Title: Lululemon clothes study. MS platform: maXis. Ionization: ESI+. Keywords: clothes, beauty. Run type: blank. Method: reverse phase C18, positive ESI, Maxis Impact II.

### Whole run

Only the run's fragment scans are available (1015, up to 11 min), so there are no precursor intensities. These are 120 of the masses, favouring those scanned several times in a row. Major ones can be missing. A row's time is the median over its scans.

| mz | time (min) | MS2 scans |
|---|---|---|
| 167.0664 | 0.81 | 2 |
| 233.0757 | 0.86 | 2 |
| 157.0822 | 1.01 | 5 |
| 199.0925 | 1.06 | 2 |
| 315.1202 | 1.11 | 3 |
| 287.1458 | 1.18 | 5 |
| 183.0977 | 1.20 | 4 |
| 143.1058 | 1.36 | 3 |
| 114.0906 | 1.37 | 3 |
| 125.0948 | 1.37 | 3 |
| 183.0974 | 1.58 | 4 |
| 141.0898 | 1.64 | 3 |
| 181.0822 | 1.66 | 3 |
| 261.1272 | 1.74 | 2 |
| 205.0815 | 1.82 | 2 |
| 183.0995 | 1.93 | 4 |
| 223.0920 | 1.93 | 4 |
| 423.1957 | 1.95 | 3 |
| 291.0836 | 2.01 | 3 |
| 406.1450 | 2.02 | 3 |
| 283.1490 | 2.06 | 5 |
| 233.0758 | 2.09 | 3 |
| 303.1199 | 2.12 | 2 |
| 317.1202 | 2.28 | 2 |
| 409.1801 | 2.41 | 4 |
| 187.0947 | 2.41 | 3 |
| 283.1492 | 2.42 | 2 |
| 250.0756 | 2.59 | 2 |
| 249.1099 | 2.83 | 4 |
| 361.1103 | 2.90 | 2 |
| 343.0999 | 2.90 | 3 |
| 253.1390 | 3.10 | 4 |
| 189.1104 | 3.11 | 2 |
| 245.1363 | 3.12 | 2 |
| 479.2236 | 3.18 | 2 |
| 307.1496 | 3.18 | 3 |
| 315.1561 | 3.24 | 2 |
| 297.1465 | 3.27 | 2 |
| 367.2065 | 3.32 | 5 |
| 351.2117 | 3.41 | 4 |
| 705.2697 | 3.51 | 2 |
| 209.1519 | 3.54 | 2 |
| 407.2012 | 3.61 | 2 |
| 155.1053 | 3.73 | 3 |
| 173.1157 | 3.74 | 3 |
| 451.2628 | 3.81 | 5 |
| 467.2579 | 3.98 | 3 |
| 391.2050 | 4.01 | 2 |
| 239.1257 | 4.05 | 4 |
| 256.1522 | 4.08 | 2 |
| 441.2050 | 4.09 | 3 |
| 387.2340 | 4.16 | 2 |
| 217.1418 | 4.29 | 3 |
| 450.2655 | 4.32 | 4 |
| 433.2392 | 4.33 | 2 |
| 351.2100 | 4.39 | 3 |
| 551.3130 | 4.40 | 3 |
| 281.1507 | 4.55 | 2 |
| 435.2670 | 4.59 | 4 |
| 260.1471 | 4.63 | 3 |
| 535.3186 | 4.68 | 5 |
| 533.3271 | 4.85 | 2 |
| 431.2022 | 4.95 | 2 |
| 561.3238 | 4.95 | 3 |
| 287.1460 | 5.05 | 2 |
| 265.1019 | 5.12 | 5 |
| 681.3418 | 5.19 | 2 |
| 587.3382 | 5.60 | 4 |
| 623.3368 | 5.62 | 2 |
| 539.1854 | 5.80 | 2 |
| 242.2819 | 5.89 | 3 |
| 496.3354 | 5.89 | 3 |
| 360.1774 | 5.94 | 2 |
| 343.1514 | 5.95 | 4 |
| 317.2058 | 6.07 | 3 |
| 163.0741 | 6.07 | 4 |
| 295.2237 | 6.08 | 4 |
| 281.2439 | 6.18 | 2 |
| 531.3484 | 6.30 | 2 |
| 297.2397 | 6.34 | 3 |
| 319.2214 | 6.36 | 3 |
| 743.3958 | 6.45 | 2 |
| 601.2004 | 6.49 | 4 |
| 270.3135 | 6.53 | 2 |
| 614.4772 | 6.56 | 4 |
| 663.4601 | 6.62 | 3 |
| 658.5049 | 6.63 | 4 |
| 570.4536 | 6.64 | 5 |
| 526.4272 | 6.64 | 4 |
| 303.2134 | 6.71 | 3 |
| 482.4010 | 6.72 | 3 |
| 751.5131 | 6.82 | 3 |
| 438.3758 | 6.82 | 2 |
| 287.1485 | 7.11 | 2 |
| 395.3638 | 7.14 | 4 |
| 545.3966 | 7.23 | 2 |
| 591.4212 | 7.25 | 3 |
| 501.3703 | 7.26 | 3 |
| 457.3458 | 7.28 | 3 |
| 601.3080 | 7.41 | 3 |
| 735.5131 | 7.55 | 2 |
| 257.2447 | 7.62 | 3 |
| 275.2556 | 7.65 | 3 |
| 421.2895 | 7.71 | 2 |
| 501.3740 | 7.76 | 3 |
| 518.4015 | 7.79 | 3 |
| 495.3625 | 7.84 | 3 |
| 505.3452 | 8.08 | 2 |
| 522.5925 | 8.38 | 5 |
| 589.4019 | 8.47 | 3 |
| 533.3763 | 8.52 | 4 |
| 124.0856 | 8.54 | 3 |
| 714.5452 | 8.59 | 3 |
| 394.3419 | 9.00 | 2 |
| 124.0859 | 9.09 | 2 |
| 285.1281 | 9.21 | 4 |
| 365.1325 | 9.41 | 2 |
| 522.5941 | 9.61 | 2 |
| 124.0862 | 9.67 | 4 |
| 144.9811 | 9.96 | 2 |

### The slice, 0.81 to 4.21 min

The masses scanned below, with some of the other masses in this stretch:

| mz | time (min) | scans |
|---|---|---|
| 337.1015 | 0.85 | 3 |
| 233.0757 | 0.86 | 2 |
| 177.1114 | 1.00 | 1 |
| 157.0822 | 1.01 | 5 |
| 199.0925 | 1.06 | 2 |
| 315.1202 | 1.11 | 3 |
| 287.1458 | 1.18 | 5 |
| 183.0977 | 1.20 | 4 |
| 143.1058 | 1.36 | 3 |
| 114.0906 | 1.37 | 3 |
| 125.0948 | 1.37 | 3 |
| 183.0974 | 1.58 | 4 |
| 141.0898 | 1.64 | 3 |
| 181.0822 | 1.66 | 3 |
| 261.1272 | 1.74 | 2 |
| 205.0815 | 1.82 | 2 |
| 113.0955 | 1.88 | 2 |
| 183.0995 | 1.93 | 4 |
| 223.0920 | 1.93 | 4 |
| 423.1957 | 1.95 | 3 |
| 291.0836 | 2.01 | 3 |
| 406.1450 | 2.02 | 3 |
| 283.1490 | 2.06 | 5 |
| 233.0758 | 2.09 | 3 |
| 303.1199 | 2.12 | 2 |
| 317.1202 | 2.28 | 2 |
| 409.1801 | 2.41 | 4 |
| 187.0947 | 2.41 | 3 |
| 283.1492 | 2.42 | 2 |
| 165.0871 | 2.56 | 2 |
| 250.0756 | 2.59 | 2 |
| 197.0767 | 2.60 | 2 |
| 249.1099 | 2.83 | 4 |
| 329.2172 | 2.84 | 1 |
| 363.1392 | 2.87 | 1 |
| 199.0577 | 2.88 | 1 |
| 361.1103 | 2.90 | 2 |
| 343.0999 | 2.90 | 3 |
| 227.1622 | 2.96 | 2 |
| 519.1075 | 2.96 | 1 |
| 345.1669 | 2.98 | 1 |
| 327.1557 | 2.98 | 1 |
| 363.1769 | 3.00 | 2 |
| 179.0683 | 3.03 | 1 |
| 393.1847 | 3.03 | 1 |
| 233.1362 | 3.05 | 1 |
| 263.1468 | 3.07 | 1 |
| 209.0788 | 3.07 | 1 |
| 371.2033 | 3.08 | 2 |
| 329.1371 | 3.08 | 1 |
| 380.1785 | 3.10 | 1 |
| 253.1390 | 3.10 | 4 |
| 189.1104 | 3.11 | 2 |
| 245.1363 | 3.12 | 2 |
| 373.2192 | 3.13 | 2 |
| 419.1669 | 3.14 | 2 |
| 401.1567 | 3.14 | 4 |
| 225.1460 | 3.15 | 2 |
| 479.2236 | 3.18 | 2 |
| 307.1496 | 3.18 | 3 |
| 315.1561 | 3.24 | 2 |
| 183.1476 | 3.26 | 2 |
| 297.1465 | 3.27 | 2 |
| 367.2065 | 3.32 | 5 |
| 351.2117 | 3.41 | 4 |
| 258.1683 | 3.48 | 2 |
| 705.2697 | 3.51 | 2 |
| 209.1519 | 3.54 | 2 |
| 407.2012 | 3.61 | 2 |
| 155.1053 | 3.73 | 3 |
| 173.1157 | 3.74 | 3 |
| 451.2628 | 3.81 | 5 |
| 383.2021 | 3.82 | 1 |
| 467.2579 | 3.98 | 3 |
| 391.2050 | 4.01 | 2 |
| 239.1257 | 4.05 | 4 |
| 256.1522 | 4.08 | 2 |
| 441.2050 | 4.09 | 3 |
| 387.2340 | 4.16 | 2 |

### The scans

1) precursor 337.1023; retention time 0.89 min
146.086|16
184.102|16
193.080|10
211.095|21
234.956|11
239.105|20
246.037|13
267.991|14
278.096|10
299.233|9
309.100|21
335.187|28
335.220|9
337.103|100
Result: Composition C18H18NaO5+; not identified further. Another ion of the same compound would help confirm this.

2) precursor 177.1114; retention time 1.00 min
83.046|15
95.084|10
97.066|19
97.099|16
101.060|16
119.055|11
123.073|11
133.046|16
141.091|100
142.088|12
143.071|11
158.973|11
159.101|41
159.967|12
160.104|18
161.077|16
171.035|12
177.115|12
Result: Mass differences fit H2O to 159.101, 2 H2O to 141.091. Fragment formulas: 159.101 C8H15O3+, 141.091 C8H13O2+, 101.060 C5H9O2+, 97.066 C6H9O+. C8H17O4+; most likely C8H16O4 as [M+H]+. No structure assigned.
Structure candidates for C8H16O4 [M+H]+, most likely first:
- 5-(2-hydroxyethyl)-2,2-dimethyl-1,3-dioxan-5-ol, CC1(C)OCC(O)(CCO)CO1, p=0.04
- 2,6,7-trihydroxyoctan-3-one, CC(O)C(=O)CCC(O)C(C)O, p=0.04
- 2,3,5,6-tetramethyl-1,4-dioxane-2,5-diol, CC1OC(C)(O)C(C)OC1(C)O, p=0.03
- CC(O)C(O)CCCCC(=O)O (in silico), p=0.03
- none of these, p=0.86

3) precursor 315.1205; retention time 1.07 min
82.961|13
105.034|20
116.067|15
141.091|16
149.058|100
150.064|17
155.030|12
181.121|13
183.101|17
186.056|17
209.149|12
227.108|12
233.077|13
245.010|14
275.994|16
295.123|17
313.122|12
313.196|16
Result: Ion formula probably C18H19O5+. A better scan would help confirm this. Much of the strong signal is not assigned to this ion.

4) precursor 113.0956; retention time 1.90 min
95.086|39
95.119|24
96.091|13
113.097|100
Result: Mass differences fit H2O to 95.086. C7H13O+; most likely C7H12O as [M+H]+. No structure assigned.
Structure candidates for C7H12O [M+H]+, most likely first:
- 2-methylcyclohexanone, CC1CCCCC1=O, p=0.37
- 5-Methyl-5-hexen-2-one, C=C(C)CCC(C)=O, p=0.05
- 1-methyl-7-oxabicyclo[2.2.1]heptane, CC12CCC(CC1)O2, p=0.04
- none of these, p=0.54

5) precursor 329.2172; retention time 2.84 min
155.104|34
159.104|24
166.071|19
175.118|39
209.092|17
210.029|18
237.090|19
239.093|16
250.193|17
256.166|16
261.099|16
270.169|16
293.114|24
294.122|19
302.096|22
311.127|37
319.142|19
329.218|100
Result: Ion formula probably C15H29N4O4+. A better scan would help confirm this. Much of the strong signal is not assigned to this ion.

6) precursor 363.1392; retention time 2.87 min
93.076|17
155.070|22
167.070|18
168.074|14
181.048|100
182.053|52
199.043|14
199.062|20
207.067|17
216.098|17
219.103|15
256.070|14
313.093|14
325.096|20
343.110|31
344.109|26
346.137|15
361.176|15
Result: Ion formula probably C19H23O7+. A better scan would help confirm this. Much of the strong signal is not assigned to this ion.

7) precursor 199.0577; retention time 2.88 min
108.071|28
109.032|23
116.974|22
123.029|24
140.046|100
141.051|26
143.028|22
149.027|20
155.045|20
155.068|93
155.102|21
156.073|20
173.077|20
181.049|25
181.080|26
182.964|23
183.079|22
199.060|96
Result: Mass differences fit CO2 to 155.068. Composition C9H11O5+; not identified further. A better scan would help confirm this.

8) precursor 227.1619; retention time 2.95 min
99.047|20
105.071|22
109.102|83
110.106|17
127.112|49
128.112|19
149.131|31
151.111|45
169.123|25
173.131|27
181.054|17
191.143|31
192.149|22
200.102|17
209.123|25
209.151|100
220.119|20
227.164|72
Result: Mass differences fit H2O to 209.151, 3 H2O to 173.131. Composition C13H23O3+; not identified further. A better scan would help confirm this.

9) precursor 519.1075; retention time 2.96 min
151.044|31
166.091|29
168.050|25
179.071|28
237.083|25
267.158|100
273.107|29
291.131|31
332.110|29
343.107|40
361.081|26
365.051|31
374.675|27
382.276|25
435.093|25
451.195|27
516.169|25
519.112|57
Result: Ion formula probably C22H24NaO13+. Another ion of the same compound would help confirm this.

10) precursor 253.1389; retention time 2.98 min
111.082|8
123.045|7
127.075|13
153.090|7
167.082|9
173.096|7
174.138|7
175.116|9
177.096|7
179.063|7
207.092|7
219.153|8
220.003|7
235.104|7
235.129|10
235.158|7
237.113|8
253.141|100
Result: Mass differences fit H2O to 235.129. Ion formula probably C12H22NaO4+. A better scan would help confirm this.

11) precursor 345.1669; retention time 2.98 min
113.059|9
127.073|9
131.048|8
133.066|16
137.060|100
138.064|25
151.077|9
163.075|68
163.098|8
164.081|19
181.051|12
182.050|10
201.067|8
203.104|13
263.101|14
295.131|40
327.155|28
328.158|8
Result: Mass differences fit H2O to 327.155. Fragments: 295.131 C19H19O3+, 181.051 C9H9O4+, 163.075 C10H11O2+, 137.060 C8H9O2+, 133.066 C9H9O+, 113.059 C6H9O2+. Tentatively Secoisolariciresinol, COc1cc(CC(CO)C(CO)Cc2ccc(O)c(OC)c2)ccc1O (C20H26O6, [M+H-H2O]+). Likely class: Dibenzylbutane lignans.
Structure candidates, most likely first:
- Secoisolariciresinol, COc1cc(CC(CO)C(CO)Cc2ccc(O)c(OC)c2)ccc1O as [M+H-H2O]+, p=0.56
- 3,4-Divanillyltetrahydrofuran, COc1cc(CC2COCC2Cc2ccc(O)c(OC)c2)ccc1O as [M+H]+, p=0.20
- none of these, p=0.24

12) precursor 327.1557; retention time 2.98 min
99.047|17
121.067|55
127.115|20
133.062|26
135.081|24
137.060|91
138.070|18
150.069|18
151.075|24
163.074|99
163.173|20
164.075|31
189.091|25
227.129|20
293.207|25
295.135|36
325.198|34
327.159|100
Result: Composition C20H23O4+; not identified further. A better scan would help confirm this.

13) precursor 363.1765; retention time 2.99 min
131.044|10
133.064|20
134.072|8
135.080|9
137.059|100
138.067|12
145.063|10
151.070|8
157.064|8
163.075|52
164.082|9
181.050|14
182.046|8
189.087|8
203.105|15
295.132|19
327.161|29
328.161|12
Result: Comes out with scan 11, and together they fit one molecule, C20H26O6, as [M+H-H2O]+ there and [M+H]+ here. Assigned ions: 327.161 C20H23O4+, 163.075 C10H11O2+, 137.059 C8H9O2+, 133.064 C9H9O+. Likely Secoisolariciresinol, COc1cc(CC(CO)C(CO)Cc2ccc(O)c(OC)c2)ccc1O (C20H26O6, [M+H]+).
Structure candidates for C20H26O6 [M+H]+, most likely first:
- Secoisolariciresinol, COc1cc(CC(CO)C(CO)Cc2ccc(O)c(OC)c2)ccc1O, p=0.78
- Tetrahydrodehydrodiconiferyl alcohol, COc1cc(CC(CO)c2cc(CCCO)cc(OC)c2O)ccc1O, p=0.04
- none of these, p=0.18

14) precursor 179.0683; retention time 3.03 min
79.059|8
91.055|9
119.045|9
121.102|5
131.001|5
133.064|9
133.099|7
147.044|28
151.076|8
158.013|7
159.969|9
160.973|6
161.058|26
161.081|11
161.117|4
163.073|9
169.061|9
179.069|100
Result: Mass differences fit H2O to 161.058, CH4O to 147.044, CH2O2 to 133.064. Fragment formulas: 147.044 C9H7O2+, 91.055 C7H7+. Ion formula probably C10H11O3+.

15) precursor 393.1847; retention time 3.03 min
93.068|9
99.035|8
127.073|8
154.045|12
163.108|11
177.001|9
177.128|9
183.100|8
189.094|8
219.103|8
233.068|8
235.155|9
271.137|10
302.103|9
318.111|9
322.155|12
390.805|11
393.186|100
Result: Ion formula probably C19H30NaO7+. Another ion of the same compound would help confirm this.

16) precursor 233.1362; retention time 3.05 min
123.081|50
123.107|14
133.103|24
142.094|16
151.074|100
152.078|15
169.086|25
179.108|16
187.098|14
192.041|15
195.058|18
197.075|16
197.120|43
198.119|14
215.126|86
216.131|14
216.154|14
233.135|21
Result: Mass differences fit H2O to 215.126. C11H21O5+; most likely C11H20O5 as [M+H]+. No structure assigned. A better scan would help confirm this.

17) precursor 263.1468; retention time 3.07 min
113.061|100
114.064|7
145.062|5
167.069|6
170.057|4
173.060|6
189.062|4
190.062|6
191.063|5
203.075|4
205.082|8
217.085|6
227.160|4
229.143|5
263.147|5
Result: C12H23O6+; most likely C12H22O6 as [M+H]+. No structure assigned. A better scan would help confirm this.
Structure candidates for C12H22O6 [M+H]+, most likely first:
- C=C(C)C(=O)OCCOCCOCCOCCO, p=0.14
- CC(=O)CCCC(=O)OCCOCCOCCO (in silico), p=0.04
- CC=CC(=O)OCCOCCOCCOCCO, p=0.03
- O=C(OCCOCCOCCOCCO)C1CC1 (in silico), p=0.03
- none of these, p=0.76

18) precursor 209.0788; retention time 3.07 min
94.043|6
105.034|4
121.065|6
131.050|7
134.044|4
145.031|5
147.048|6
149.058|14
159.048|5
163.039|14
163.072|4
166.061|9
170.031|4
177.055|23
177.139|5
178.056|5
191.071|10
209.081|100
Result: Mass differences fit C2H6O to 163.039, C2H4O2 to 149.058. Assigned product ions: 177.055 C10H9O3+, 163.039 C9H7O3+. Ion formula probably C11H13O4+.
Structure candidates for C11H12O4 [M+H]+, most likely first:
- Sinapaldehyde, COc1cc(C=CC=O)cc(OC)c1O, p=0.26
- none of these, p=0.74

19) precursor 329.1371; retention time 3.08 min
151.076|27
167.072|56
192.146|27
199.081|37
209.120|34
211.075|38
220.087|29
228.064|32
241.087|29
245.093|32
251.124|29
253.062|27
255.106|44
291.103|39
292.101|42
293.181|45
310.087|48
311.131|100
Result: Fragments: 311.131 C19H19O4+, 241.087 C15H13O3+, 211.075 C14H11O2+, 167.072 C9H11O3+, 151.076 C9H11O2+. Ion formula probably C19H21O5+. Much of the strong signal is not assigned to this ion.

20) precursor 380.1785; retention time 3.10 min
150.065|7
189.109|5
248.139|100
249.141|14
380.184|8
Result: Mass differences fit C5H8O4 to 248.139. Assigned product ions: 248.139 C13H18N3O2+, 150.065 C7H8N3O+. Likely CCCCCC(=O)Cc1cnc2ccn(C3OC(CO)C(O)C3O)c(=O)n12 (C18H25N3O6, [M+H]+).
Structure candidates for C18H25N3O6 [M+H]+, most likely first:
- CCCCCC(=O)Cc1cnc2ccn(C3OC(CO)C(O)C3O)c(=O)n12, p=0.73
- none of these, p=0.27

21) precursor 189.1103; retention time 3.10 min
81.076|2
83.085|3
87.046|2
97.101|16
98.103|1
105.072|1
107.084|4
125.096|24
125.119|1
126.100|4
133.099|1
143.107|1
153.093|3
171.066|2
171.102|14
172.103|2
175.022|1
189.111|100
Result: Assigned product ions: 125.096 C8H13O+, 97.101 C7H13+. Tentatively Azelaic acid, O=C(O)CCCCCCCC(=O)O (C9H16O4, [M+H]+). Likely class: Fatty Acyls.
Structure candidates for C9H16O4 [M+H]+, most likely first:
- Azelaic acid, O=C(O)CCCCCCCC(=O)O, p=0.67
- none of these, p=0.33

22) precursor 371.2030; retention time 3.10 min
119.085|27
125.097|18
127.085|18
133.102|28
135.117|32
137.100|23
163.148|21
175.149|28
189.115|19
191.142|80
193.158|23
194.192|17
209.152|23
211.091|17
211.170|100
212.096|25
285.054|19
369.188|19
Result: Mass differences fit C6H10O5 to 209.152, C6H12O6 to 191.142. Ion formula probably C19H31O7+. A better scan would help confirm this.

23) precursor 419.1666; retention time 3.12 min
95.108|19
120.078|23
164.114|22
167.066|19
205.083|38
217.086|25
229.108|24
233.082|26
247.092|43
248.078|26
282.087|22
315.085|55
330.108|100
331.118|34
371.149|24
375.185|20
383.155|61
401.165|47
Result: Fragment formulas: 371.149 C21H23O6+, 331.118 C18H19O6+, 315.085 C17H15O6+, 233.082 C13H13O4+, 229.108 C11H17O5+, 217.086 C13H13O3+. Ion formula probably C22H27O8+. Much of the strong signal is not assigned to this ion.

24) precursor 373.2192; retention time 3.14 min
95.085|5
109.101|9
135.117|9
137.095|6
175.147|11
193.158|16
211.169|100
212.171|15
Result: Mass differences fit C6H10O5 to 211.169, C6H12O6 to 193.158. Assigned ions: 211.169 C13H23O2+, 193.158 C13H21O+, 175.147 C13H19+. Tentatively CC1=C(CCC(C)OC2OC(CO)C(O)C(O)C2O)C(C)(C)CC(=O)C1 or a related isomer (C19H32O7, [M+H]+). Likely class: Fatty Acyls.

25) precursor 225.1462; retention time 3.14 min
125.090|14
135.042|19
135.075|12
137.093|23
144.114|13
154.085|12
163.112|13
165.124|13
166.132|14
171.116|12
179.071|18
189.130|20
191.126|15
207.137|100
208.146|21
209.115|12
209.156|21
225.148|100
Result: Mass differences fit H2O to 207.137, 3 H2O to 171.116, C2H4O2 to 165.124. Composition C13H21O3+; not identified further. A better scan would help confirm this.

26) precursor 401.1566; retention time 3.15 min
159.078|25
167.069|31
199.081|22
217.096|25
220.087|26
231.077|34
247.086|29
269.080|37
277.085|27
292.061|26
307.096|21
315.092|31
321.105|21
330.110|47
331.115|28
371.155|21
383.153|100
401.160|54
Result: Ion formula probably C22H25O7+. A better scan would help confirm this.
Structure candidates, most likely first:
- syringaresinol, COc1cc(C2OCC3C(c4cc(OC)c(O)c(OC)c4)OCC23)cc(OC)c1O as [M+H-H2O]+, p=0.07
- CCCCCC(O)c1c(O)cc2c(c1OC)C(=O)c1c(OC)cc(O)cc1C2=O as [M+H]+, p=0.04
- none of these, p=0.89

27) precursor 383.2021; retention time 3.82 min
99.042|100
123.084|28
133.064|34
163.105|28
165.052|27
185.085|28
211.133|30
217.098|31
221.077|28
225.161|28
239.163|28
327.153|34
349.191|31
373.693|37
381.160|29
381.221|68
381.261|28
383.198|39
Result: No confident formula. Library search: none.

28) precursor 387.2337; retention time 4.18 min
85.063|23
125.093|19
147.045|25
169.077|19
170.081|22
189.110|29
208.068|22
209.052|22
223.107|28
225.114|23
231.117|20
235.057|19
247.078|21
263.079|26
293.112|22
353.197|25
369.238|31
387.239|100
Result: Ion formula probably C20H35O7+. Another ion of the same compound would help confirm this. Much of the strong signal is not assigned to this ion.

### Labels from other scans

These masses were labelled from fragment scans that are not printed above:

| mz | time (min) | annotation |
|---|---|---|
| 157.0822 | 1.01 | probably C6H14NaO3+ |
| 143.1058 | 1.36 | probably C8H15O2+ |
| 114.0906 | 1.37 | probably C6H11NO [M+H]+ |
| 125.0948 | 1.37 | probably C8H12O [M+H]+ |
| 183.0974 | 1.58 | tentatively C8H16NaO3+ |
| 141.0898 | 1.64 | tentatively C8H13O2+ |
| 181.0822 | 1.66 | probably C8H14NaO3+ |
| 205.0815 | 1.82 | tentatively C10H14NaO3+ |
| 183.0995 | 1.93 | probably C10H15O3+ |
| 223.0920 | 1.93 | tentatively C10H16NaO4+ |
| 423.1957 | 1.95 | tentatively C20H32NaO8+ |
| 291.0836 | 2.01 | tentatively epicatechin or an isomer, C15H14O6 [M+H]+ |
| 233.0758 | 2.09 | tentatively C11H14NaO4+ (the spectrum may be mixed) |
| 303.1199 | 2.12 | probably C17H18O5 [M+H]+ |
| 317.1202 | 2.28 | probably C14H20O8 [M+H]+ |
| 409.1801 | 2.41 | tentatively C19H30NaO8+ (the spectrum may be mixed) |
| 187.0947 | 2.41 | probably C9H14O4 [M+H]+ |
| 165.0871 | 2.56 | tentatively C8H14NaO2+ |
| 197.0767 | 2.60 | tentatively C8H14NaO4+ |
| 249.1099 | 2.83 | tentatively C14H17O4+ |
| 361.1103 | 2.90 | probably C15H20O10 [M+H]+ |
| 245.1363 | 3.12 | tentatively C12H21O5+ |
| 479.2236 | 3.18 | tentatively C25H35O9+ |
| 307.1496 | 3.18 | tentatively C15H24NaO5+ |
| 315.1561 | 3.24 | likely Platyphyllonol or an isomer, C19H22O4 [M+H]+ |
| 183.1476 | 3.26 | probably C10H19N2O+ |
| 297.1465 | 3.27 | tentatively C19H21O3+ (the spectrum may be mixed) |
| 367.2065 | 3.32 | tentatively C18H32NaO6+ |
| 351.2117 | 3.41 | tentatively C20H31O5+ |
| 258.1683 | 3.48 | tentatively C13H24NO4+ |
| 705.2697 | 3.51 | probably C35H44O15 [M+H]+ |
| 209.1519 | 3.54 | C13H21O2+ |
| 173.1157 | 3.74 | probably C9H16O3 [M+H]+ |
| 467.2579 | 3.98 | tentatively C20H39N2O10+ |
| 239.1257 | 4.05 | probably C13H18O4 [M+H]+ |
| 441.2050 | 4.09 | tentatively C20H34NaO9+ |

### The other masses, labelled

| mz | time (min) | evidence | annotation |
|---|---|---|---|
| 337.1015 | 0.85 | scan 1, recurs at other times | probably C18H18NaO5+ (perhaps background, or a peak's tail) |
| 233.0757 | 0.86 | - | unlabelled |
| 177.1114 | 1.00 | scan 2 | probably C8H16O4 [M+H]+ |
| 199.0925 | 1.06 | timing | probably [M+Na]+ of the molecule that gives 177.1114 (C8H16O4) |
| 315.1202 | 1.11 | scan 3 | tentatively C18H19O5+ (the spectrum may be mixed) |
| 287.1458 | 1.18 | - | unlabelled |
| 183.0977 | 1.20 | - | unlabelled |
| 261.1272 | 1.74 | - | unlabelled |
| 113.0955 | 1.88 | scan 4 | probably C7H12O [M+H]+ |
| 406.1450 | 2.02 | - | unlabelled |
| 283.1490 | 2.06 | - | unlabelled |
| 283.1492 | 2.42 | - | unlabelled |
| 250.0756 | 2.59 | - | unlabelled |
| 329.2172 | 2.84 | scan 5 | tentatively C15H29N4O4+ (the spectrum may be mixed) |
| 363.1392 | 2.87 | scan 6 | tentatively C19H23O7+ (the spectrum may be mixed) |
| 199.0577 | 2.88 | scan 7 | probably C9H11O5+ |
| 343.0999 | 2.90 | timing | probably [M+H-H2O]+ of the molecule that gives 361.1103 (C15H20O10) |
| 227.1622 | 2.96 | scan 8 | probably C13H23O3+ |
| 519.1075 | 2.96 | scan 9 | tentatively C22H24NaO13+ |
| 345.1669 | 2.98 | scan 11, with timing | probably [M+H-H2O]+ of the molecule that gives 363.1769 (likely Secoisolariciresinol) |
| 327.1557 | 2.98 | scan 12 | probably C20H23O4+ |
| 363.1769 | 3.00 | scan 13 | likely Secoisolariciresinol, C20H26O6 [M+H]+ |
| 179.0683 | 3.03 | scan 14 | tentatively C10H11O3+ |
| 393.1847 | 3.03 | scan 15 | tentatively C19H30NaO7+ |
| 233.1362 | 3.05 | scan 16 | probably C11H20O5 [M+H]+ |
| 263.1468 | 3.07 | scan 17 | probably C12H22O6 [M+H]+ |
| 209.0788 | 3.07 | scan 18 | tentatively C11H13O4+ |
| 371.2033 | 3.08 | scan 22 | tentatively C19H31O7+ |
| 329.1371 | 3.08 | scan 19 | tentatively C19H21O5+ (the spectrum may be mixed) |
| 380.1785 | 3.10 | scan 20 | likely CCCCCC(=O)Cc1cnc2ccn(C3OC(CO)C(O)C3O)c(=O)n12, C18H25N3O6 [M+H]+ |
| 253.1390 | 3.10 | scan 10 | tentatively C12H22NaO4+ |
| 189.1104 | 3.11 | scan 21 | tentatively Azelaic acid, C9H16O4 [M+H]+ |
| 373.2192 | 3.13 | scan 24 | tentatively CC1=C(CCC(C)OC2OC(CO)C(O)C(O)C2O)C(C)(C)CC(=O)C1 or an isomer, C19H32O7 [M+H]+ |
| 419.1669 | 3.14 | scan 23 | tentatively C22H27O8+ (the spectrum may be mixed) |
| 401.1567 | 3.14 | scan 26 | tentatively C22H25O7+ |
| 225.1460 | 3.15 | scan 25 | probably C13H21O3+ |
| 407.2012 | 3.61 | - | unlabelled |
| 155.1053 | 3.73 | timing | probably [M+H-H2O]+ of the molecule that gives 173.1157 (C9H16O3) |
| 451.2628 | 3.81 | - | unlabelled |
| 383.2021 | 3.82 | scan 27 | unlabelled |
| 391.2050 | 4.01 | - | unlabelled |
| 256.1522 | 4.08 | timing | probably [M+NH4]+ of the molecule that gives 239.1257 (C13H18O4) |
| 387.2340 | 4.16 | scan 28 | tentatively C20H35O7+ (the spectrum may be mixed) |

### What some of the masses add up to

- At 1.00 min, 2 masses probably come from one molecule, C8H16O4: 177.1114 [M+H]+ and 199.0925 [M+Na]+.
- At 2.90 min, 2 masses probably come from one molecule, C15H20O10: 361.1103 [M+H]+ and 343.0999 [M+H-H2O]+.
- At 3.00 min, 2 masses probably come from one molecule, likely Secoisolariciresinol (C20H26O6): 363.1769 [M+H]+ and 345.1669 [M+H-H2O]+.
- At 3.74 min, 2 masses probably come from one molecule, C9H16O3: 173.1157 [M+H]+ and 155.1053 [M+H-H2O]+.
- At 4.05 min, 2 masses probably come from one molecule, C13H18O4: 239.1257 [M+H]+ and 256.1522 [M+NH4]+.